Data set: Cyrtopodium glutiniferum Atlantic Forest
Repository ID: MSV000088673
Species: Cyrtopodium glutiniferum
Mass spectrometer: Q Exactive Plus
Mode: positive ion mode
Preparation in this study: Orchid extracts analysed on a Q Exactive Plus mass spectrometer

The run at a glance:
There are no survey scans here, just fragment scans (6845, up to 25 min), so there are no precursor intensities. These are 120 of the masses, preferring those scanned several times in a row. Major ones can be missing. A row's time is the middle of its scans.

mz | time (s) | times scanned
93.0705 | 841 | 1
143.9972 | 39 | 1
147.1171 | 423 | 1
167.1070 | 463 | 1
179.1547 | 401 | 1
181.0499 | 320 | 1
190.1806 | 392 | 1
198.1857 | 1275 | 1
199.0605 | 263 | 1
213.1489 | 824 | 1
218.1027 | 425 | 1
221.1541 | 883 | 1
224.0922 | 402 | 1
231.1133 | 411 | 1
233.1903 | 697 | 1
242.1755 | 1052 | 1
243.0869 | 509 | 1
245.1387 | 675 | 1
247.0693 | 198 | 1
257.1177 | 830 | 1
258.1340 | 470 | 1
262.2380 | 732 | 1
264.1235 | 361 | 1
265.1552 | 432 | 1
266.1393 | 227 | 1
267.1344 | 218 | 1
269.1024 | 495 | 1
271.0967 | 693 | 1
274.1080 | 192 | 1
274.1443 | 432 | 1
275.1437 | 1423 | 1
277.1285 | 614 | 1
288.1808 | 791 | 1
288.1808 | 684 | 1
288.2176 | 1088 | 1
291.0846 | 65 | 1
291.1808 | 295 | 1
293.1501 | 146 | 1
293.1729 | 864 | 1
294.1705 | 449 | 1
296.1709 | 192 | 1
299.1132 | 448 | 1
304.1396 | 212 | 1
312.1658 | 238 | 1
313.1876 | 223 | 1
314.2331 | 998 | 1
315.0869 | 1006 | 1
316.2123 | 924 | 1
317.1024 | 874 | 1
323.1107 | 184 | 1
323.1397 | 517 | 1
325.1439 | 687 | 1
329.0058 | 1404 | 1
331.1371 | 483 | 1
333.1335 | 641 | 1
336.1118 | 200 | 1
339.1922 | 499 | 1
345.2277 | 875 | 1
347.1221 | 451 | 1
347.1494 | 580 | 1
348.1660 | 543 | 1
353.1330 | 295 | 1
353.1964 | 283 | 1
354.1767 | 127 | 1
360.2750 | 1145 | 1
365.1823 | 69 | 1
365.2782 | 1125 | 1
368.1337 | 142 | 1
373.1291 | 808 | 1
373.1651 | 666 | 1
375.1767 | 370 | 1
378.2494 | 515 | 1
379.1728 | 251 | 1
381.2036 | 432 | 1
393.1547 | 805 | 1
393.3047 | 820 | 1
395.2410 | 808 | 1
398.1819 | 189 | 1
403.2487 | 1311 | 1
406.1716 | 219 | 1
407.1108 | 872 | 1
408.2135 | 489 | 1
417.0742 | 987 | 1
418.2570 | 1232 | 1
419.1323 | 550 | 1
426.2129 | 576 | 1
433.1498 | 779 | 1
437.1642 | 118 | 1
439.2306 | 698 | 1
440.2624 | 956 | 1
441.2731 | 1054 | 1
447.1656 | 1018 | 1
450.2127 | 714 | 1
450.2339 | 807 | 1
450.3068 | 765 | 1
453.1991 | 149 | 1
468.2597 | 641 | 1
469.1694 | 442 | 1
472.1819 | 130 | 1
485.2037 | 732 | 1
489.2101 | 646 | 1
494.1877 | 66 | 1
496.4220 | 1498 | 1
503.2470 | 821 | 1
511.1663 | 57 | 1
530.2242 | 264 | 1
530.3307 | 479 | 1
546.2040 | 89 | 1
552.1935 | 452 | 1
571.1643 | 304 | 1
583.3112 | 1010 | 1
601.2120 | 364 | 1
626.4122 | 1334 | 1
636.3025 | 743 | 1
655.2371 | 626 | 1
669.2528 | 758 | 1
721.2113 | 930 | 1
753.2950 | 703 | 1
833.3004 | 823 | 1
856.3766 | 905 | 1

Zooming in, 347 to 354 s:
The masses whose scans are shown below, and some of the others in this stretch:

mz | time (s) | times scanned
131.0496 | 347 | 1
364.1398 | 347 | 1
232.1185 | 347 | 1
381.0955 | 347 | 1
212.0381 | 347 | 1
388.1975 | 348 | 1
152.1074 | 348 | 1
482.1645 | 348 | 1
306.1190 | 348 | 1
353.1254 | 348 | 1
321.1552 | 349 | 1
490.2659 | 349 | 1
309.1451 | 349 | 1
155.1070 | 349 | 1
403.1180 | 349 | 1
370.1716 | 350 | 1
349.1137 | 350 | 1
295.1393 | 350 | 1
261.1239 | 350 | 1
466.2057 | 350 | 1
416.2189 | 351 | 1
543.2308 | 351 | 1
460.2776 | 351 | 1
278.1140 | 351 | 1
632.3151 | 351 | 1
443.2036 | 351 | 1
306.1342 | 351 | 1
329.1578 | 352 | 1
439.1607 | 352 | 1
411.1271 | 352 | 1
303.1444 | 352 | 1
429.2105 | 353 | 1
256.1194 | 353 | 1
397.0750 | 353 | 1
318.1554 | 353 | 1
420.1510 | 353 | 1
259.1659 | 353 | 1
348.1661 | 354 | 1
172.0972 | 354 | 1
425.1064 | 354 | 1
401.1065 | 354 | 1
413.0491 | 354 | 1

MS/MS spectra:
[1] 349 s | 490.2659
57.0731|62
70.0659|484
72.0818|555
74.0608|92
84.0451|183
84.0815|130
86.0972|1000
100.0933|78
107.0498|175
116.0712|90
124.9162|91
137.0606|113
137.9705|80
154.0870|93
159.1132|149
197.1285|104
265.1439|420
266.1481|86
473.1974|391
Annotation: Fragments with one fitting formula: 159.1132 C7H15N2O2+, 154.0870 C8H12NO2+, 137.0606 C8H9O2+, 116.0712 C5H10NO2+, 107.0498 C7H7O+, 86.0972 C5H12N+, 84.0815 C5H10N+, 84.0451 C4H6NO+, 74.0608 C3H8NO+, 70.0659 C4H8N+. Formula: undetermined. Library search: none.

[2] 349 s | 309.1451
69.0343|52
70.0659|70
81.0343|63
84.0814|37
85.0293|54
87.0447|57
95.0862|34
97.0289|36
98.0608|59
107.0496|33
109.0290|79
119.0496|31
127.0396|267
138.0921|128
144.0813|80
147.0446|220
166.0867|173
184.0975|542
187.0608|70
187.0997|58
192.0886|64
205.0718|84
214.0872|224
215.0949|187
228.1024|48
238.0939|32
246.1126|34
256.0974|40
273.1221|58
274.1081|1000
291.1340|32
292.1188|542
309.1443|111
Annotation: Tentative composition C15H21N2O5+. Estimated probability 0.87.
Peak formulas, by exact mass: 309.1443 C15H21N2O5+ (precursor); 292.1188 C15H18NO5+ loss of NH3; 274.1081 C15H16NO4+ loss of H2O + NH3; 256.0974 C15H14NO3+ loss of 2 H2O + NH3; 228.1024 C14H14NO2+; 215.0949 C13H13NO2+•; 214.0872 C13H12NO2+; 192.0886 C7H14NO5+; 187.0608 C8H11O5+; 184.0975 C9H14NO3+; 166.0867 C9H12NO2+; 147.0446 C9H7O2+; 144.0813 C10H10N+; 138.0921 C8H12NO+; 127.0396 C6H7O3+; 109.0290 C6H5O2+; 98.0608 C5H8NO+; 87.0447 C4H7O2+; 85.0293 C4H5O2+; 81.0343 C5H5O+; 70.0659 C4H8N+; 69.0343 C4H5O+

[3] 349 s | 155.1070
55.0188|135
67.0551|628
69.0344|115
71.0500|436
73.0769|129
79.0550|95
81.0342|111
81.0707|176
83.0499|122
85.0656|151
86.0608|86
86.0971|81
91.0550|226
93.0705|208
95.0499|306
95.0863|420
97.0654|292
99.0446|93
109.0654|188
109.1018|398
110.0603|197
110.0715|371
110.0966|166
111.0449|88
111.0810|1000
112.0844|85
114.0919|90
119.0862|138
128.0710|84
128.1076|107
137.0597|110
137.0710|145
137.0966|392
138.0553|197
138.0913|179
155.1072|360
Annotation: Ion formula C9H15O2+; adduct and structure open. Estimated probability 1.00.
Peak formulas, by exact mass: 155.1072 C9H15O2+ (precursor); 137.0966 C9H13O+ loss of H2O; 119.0862 C9H11+ loss of 2 H2O; 111.0810 C7H11O+ loss of C2H4O; 111.0449 C6H7O2+ loss of C3H8; 109.1018 C8H13+ loss of CH2O2; 109.0654 C7H9O+ loss of C2H6O; 99.0446 C5H7O2+ loss of C4H8; 97.0654 C6H9O+ loss of C3H6O; 95.0863 C7H11+ loss of C2H4O2; 95.0499 C6H7O+ loss of C3H8O; 93.0705 C7H9+ loss of C2H6O2; 91.0550 C7H7+; 85.0656 C5H9O+ loss of C4H6O; 83.0499 C5H7O+ loss of C4H8O; 81.0707 C6H9+ loss of C3H6O2; 81.0342 C5H5O+ loss of C4H10O; 79.0550 C6H7+ loss of C3H8O2; 71.0500 C4H7O+ loss of C5H8O; 69.0344 C4H5O+ loss of C5H10O; 67.0551 C5H7+ loss of C4H8O2; 55.0188 C3H3O+

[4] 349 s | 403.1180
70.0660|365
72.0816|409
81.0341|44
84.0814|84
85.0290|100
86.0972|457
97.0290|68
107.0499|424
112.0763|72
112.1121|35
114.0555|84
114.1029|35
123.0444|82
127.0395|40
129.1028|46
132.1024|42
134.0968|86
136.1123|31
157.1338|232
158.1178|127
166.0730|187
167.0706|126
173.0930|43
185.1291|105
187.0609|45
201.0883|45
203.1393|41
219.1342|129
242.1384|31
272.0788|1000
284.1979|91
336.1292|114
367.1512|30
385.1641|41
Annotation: Fragments with one fitting formula: 166.0730 C6H8N5O+, 134.0968 C9H12N+, 123.0444 C7H7O2+, 114.0555 C5H8NO2+, 112.0763 C6H10NO+, 107.0499 C7H7O+, 97.0290 C5H5O2+, 86.0972 C5H12N+, 85.0290 C4H5O2+, 84.0814 C5H10N+, 72.0816 C4H10N+, 70.0660 C4H8N+. Formula: undetermined. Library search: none.

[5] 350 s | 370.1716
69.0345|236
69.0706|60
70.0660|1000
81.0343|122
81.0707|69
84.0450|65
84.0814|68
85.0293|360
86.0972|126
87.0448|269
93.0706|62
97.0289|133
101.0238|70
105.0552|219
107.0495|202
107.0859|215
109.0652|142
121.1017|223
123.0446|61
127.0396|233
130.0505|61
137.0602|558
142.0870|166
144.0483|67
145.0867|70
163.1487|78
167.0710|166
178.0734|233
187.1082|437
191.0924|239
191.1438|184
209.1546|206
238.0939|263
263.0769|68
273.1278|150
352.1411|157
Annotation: Tentative composition C14H28NO10+. A better scan would help confirm this. Estimated probability 0.89.
Peak formulas, by exact mass: 238.0939 C8H16NO7+; 209.1546 C13H21O2+; 191.1438 C13H19O+; 191.0924 C8H15O5+; 167.0710 C9H11O3+; 163.1487 C12H19+; 145.0867 C7H13O3+; 137.0602 C8H9O2+; 127.0396 C6H7O3+; 123.0446 C7H7O2+; 121.1017 C9H13+; 109.0652 C7H9O+; 107.0859 C8H11+; 107.0495 C7H7O+; 105.0552 C4H9O3+; 101.0238 C4H5O3+; 97.0289 C5H5O2+; 93.0706 C7H9+; 87.0448 C4H7O2+; 85.0293 C4H5O2+; 81.0707 C6H9+; 81.0343 C5H5O+; 69.0706 C5H9+; 69.0345 C4H5O+

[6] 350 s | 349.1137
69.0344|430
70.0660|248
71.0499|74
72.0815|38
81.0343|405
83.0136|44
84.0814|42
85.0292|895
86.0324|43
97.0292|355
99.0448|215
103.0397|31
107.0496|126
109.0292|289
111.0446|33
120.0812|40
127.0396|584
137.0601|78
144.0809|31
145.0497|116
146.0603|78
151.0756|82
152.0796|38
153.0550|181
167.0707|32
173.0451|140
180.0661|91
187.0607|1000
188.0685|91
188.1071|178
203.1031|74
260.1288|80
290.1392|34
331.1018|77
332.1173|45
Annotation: C14H21O10+ fits the precursor's mass; [M+H]+ of C14H20O10. Structure not assigned.
Peak formulas, by exact mass: 187.0607 C8H11O5+; 173.0451 C7H9O5+; 153.0550 C8H9O3+; 151.0756 C9H11O2+; 145.0497 C6H9O4+; 137.0601 C8H9O2+; 127.0396 C6H7O3+; 109.0292 C6H5O2+; 107.0496 C7H7O+; 99.0448 C5H7O2+; 97.0292 C5H5O2+; 85.0292 C4H5O2+; 83.0136 C4H3O2+; 81.0343 C5H5O+; 71.0499 C4H7O+; 69.0344 C4H5O+

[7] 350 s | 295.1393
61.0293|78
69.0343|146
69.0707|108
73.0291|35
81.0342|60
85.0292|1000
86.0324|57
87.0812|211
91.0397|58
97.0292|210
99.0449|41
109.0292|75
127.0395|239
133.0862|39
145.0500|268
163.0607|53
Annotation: Likely formula C12H22O8 ([M+H]+, ion C12H23O8+). Estimated probability 0.98.
Peak formulas, by exact mass: 163.0607 C6H11O5+; 145.0500 C6H9O4+; 127.0395 C6H7O3+; 109.0292 C6H5O2+; 99.0449 C5H7O2+; 97.0292 C5H5O2+; 91.0397 C3H7O3+; 87.0812 C5H11O+; 85.0292 C4H5O2+; 81.0342 C5H5O+; 69.0707 C5H9+; 69.0343 C4H5O+; 61.0293 C2H5O2+

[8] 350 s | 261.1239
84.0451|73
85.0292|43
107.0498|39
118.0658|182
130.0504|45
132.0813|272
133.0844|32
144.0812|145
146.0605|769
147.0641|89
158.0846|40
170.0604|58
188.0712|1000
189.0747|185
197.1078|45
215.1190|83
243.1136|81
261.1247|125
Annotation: [M+H]+ of C14H16N2O3; a weak lead is 3-(1H-indol-3-yl)-2-(2-oxopropylamino)propanoic acid, CC(=O)CNC(Cc1c[nH]c2ccccc12)C(=O)O or something close to it. Estimated probability 0.52. Likely class: Indoles and derivatives.
Candidates for C14H16N2O3 [M+H]+, with the chance of each: 3-(1H-indol-3-yl)-2-(2-oxopropylamino)propanoic acid, CC(=O)CNC(Cc1c[nH]c2ccccc12)C(=O)O 44%; CC(C=O)NC(Cc1c[nH]c2ccccc12)C(=O)O 4%; none of these 52%
Peak formulas, by exact mass: 261.1247 C14H17N2O3+ (precursor); 243.1136 C14H15N2O2+ loss of H2O; 215.1190 C13H15N2O+ loss of CH2O2; 197.1078 C13H13N2+ loss of CH2O2 + H2O; 188.0712 C11H10NO2+ loss of C3H7NO; 170.0604 C11H8NO+ loss of C3H9NO2; 146.0605 C9H8NO+; 144.0812 C10H10N+; 132.0813 C9H10N+; 130.0504 C5H8NO3+; 118.0658 C8H8N+; 85.0292 C4H5O2+; 84.0451 C4H6NO+

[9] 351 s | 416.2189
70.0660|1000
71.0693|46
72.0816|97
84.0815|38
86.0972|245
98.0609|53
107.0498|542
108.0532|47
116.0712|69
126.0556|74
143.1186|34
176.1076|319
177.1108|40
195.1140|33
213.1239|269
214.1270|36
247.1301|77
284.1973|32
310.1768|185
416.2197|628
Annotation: Likely formula C22H29N3O5 ([M+H]+, ion C22H30N3O5+). Estimated probability 0.94. Likely class: Carboxylic acids and derivatives.
Peak formulas, by exact mass: 416.2197 C22H30N3O5+ (precursor); 310.1768 C15H24N3O4+; 247.1301 C10H19N2O5+; 213.1239 C10H17N2O3+; 176.1076 C11H14NO+; 126.0556 C6H8NO2+; 116.0712 C5H10NO2+; 107.0498 C7H7O+; 98.0609 C5H8NO+; 86.0972 C5H12N+; 72.0816 C4H10N+; 70.0660 C4H8N+

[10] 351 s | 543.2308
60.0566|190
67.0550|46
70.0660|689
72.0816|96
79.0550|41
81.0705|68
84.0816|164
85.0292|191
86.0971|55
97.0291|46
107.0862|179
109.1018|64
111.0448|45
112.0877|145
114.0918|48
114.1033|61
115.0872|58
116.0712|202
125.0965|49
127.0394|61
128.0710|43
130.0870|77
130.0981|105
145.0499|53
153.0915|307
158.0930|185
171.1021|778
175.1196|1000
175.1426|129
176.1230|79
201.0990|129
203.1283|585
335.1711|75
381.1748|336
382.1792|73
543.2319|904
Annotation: Fragments with one fitting formula: 171.1021 C9H15O3+, 158.0930 C6H12N3O2+, 130.0981 C5H12N3O+, 130.0870 C6H12NO2+, 127.0394 C6H7O3+, 116.0712 C5H10NO2+, 115.0872 C5H11N2O+, 114.1033 C5H12N3+, 112.0877 C5H10N3+, 109.1018 C8H13+, 107.0862 C8H11+, 86.0971 C5H12N+, 85.0292 C4H5O2+, 84.0816 C5H10N+, 81.0705 C6H9+, 72.0816 C4H10N+, 70.0660 C4H8N+. Formula: undetermined. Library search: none.

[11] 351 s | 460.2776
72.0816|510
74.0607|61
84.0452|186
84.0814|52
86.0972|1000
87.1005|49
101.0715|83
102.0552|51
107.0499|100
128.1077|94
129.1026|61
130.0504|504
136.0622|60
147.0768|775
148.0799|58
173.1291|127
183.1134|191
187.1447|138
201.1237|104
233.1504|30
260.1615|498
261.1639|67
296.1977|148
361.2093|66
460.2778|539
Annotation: Likely formula C20H37N5O7 ([M+H]+, ion C20H38N5O7+). Estimated probability 0.95.
Peak formulas, by exact mass: 460.2778 C20H38N5O7+ (precursor); 361.2093 C15H29N4O6+ loss of C5H9NO; 296.1977 C15H26N3O3+; 260.1615 C11H22N3O4+; 201.1237 C9H17N2O3+; 187.1447 C9H19N2O2+; 183.1134 C9H15N2O2+; 173.1291 C8H17N2O2+; 147.0768 C5H11N2O3+; 136.0622 C5H6N5+; 130.0504 C5H8NO3+; 129.1026 C6H13N2O+; 128.1077 C7H14NO+; 107.0499 C7H7O+; 102.0552 C4H8NO2+; 101.0715 C4H9N2O+; 86.0972 C5H12N+; 84.0814 C5H10N+; 84.0452 C4H6NO+; 74.0607 C3H8NO+; 72.0816 C4H10N+

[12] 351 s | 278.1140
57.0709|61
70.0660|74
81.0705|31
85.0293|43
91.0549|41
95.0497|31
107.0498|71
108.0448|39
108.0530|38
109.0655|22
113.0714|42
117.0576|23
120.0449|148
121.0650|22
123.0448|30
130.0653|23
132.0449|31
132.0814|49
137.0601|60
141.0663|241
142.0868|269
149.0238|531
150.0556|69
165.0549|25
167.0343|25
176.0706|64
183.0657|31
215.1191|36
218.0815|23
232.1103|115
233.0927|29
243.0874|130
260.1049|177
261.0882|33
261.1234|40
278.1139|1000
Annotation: Ion formula C13H16N3O4+; adduct and structure open. Estimated probability 0.99.
Peak formulas, by exact mass: 278.1139 C13H16N3O4+ (precursor); 261.0882 C13H13N2O4+ loss of NH3; 260.1049 C13H14N3O3+ loss of H2O; 233.0927 C12H13N2O3+ loss of CH3NO; 218.0815 C12H12NO3+ loss of CH4N2O; 183.0657 C9H11O4+ loss of C4H5N3; 176.0706 C10H10NO2+; 167.0343 C8H7O4+; 165.0549 C9H9O3+; 150.0556 C8H8NO2+; 149.0238 C8H5O3+; 142.0868 C7H12NO2+; 141.0663 C6H9N2O2+; 137.0601 C8H9O2+; 132.0814 C9H10N+; 132.0449 C8H6NO+; 130.0653 C9H8N+; 123.0448 C7H7O2+; 121.0650 C8H9O+; 120.0449 C7H6NO+; 113.0714 C5H9N2O+; 109.0655 C7H9O+; 108.0448 C6H6NO+; 107.0498 C7H7O+; 95.0497 C6H7O+; 91.0549 C7H7+; 85.0293 C4H5O2+; 81.0705 C6H9+; 70.0660 C4H8N+; 57.0709 C4H9+

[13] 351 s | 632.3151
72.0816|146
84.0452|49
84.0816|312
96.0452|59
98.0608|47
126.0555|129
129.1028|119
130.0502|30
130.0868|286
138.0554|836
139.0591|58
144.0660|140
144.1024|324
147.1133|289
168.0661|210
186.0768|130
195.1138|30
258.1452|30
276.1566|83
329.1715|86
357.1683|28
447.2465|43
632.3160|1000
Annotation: Likely formula C27H45N5O12 ([M+H]+, ion C27H46N5O12+). Estimated probability 0.77. Likely class: Carboxylic acids and derivatives.
Peak formulas, by exact mass: 632.3160 C27H46N5O12+ (precursor); 276.1566 C11H22N3O5+; 186.0768 C8H12NO4+; 168.0661 C8H10NO3+; 147.1133 C6H15N2O2+; 144.1024 C7H14NO2+; 144.0660 C6H10NO3+; 138.0554 C7H8NO2+; 130.0868 C6H12NO2+; 129.1028 C6H13N2O+; 126.0555 C6H8NO2+; 98.0608 C5H8NO+; 96.0452 C5H6NO+; 84.0816 C5H10N+; 84.0452 C4H6NO+; 72.0816 C4H10N+

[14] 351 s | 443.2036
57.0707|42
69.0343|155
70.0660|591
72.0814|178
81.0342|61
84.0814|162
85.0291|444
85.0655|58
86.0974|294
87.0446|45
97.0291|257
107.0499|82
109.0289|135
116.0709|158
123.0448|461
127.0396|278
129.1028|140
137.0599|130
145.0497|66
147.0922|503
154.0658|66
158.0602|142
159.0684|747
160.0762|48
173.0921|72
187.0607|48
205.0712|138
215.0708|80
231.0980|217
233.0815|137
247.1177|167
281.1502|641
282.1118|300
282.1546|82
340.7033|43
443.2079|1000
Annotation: Fragments with one fitting formula: 160.0762 C10H10NO+, 147.0922 C9H11N2+, 129.1028 C6H13N2O+, 127.0396 C6H7O3+, 123.0448 C7H7O2+, 116.0709 C5H10NO2+, 109.0289 C6H5O2+, 107.0499 C7H7O+, 97.0291 C5H5O2+, 87.0446 C4H7O2+, 86.0974 C5H12N+, 85.0655 C5H9O+, 85.0291 C4H5O2+, 84.0814 C5H10N+, 81.0342 C5H5O+, 72.0814 C4H10N+, 69.0343 C4H5O+. Formula: undetermined. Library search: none.

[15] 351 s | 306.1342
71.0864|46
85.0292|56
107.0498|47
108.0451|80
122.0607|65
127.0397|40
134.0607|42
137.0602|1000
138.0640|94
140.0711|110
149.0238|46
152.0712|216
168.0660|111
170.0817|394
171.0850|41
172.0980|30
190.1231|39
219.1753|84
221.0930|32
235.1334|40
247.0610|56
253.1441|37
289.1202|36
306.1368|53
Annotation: Likely formula C16H19NO5 ([M+H]+, ion C16H20NO5+). Estimated probability 0.84.
Peak formulas, by exact mass: 306.1368 C16H20NO5+ (precursor); 247.0610 C13H11O5+ loss of C3H9N; 170.0817 C8H12NO3+; 168.0660 C8H10NO3+; 152.0712 C8H10NO2+; 149.0238 C8H5O3+; 140.0711 C7H10NO2+; 137.0602 C8H9O2+; 134.0607 C8H8NO+; 122.0607 C7H8NO+; 108.0451 C6H6NO+; 107.0498 C7H7O+; 85.0292 C4H5O2+; 71.0864 C5H11+

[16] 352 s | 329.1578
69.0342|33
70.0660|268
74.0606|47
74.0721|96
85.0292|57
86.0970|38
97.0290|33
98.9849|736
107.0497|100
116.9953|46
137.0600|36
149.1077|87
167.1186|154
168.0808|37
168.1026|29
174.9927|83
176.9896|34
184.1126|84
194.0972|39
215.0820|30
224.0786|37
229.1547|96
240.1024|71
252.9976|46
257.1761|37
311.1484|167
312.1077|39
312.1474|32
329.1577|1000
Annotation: Tentative composition C12H21N6O5+. This spectrum alone may not be enough to confirm it. Estimated probability 0.69.
Peak formulas, by exact mass: 329.1577 C12H21N6O5+ (precursor); 311.1484 C12H19N6O4+ loss of H2O; 224.0786 C8H10N5O3+; 168.1026 C9H14NO2+; 167.1186 C9H15N2O+; 149.1077 C9H13N2+; 137.0600 C8H9O2+; 107.0497 C7H7O+; 97.0290 C5H5O2+; 86.0970 C5H12N+; 85.0292 C4H5O2+; 74.0606 C3H8NO+; 70.0660 C4H8N+; 69.0342 C4H5O+

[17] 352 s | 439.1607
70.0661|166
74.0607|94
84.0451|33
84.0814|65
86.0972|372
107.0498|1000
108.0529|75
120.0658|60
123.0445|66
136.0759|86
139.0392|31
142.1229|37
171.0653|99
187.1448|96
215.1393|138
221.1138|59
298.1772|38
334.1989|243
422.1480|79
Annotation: Fragments with one fitting formula: 136.0759 C8H10NO+, 123.0445 C7H7O2+, 120.0658 C4H10NO3+, 107.0498 C7H7O+, 86.0972 C5H12N+, 84.0814 C5H10N+, 74.0607 C3H8NO+. Formula: undetermined. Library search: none.

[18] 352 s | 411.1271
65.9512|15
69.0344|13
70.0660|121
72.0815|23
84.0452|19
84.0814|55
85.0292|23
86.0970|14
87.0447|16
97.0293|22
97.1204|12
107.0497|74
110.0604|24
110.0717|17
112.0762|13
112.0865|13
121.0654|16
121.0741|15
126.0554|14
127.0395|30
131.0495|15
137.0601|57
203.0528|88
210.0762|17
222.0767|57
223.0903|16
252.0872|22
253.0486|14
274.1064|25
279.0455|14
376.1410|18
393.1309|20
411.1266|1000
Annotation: Fragments with one fitting formula: 131.0495 C9H7O+, 127.0395 C6H7O3+, 126.0554 C6H8NO2+, 121.0654 C8H9O+, 112.0762 C6H10NO+, 110.0717 C5H8N3+, 110.0604 C6H8NO+, 107.0497 C7H7O+, 97.0293 C5H5O2+, 87.0447 C4H7O2+, 86.0970 C5H12N+, 85.0292 C4H5O2+, 84.0814 C5H10N+, 84.0452 C4H6NO+, 72.0815 C4H10N+, 69.0344 C4H5O+. Formula: undetermined. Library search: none.

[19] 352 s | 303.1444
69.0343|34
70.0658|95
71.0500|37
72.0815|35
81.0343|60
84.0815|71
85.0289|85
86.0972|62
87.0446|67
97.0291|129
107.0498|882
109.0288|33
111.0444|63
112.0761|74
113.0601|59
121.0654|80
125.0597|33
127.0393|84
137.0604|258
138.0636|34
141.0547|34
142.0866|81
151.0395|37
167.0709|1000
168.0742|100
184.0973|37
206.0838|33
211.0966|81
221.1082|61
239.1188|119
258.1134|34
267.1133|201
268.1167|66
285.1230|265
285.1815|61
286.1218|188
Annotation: Tentative formulas, best first: C14H23O7+, score 0.71. Top candidate: [M+H]+ of C14H22O7. Under C14H23O7+: assigned product ions: 167.0709 C9H11O3+, 137.0604 C8H9O2+, 127.0393 C6H7O3+, 121.0654 C8H9O+, 113.0601 C6H9O2+, 111.0444 C6H7O2+, 107.0498 C7H7O+, 97.0291 C5H5O2+, 87.0446 C4H7O2+, 85.0289 C4H5O2+, 81.0343 C5H5O+. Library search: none.

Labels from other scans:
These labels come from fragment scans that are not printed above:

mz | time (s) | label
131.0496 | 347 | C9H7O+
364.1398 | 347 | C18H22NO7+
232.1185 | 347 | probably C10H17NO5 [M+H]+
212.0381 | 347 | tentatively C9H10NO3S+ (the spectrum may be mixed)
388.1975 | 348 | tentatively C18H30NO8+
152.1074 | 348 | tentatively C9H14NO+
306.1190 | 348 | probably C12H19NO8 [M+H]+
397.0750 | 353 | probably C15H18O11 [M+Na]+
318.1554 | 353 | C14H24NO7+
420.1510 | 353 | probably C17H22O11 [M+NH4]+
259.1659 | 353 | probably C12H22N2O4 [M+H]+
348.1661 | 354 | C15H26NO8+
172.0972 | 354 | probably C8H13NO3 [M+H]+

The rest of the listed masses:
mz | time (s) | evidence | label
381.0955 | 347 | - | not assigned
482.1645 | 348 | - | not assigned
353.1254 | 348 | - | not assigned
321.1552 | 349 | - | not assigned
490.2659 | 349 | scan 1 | not assigned
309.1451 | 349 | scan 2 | tentatively C15H21N2O5+
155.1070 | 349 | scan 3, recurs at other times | C9H15O2+ (perhaps background, or a peak's tail)
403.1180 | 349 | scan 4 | not assigned
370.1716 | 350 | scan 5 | tentatively C14H28NO10+
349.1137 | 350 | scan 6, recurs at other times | probably C14H20O10 [M+H]+ (perhaps background, or a peak's tail)
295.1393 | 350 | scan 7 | probably C12H22O8 [M+H]+
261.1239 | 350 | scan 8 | tentatively 3-(1H-indol-3-yl)-2-(2-oxopropylamino)propanoic acid or an isomer, C14H16N2O3 [M+H]+
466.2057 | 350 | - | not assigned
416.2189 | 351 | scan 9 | probably C22H29N3O5 [M+H]+
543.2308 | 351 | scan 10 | not assigned
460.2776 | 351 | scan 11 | probably C20H37N5O7 [M+H]+
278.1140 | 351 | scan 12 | C13H16N3O4+
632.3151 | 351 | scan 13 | probably C27H45N5O12 [M+H]+
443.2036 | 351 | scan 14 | not assigned
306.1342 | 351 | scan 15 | probably C16H19NO5 [M+H]+
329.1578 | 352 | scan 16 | tentatively C12H21N6O5+
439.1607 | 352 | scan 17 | not assigned
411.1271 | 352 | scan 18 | not assigned
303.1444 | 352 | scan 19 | not assigned
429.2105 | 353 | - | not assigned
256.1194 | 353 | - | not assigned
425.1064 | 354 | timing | probably [M+Na]+ of the molecule that gives 420.1510 (C17H22O11)
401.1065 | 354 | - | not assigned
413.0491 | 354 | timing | probably [M+K]+ of the molecule that gives 397.0750 (C15H18O11)

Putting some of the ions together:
- At 353 s, 2 masses probably come from one molecule, C15H18O11: 397.0750 [M+Na]+ and 413.0491 [M+K]+.
- At 353 s, 2 masses probably come from one molecule, C17H22O11: 420.1510 [M+NH4]+ and 425.1064 [M+Na]+.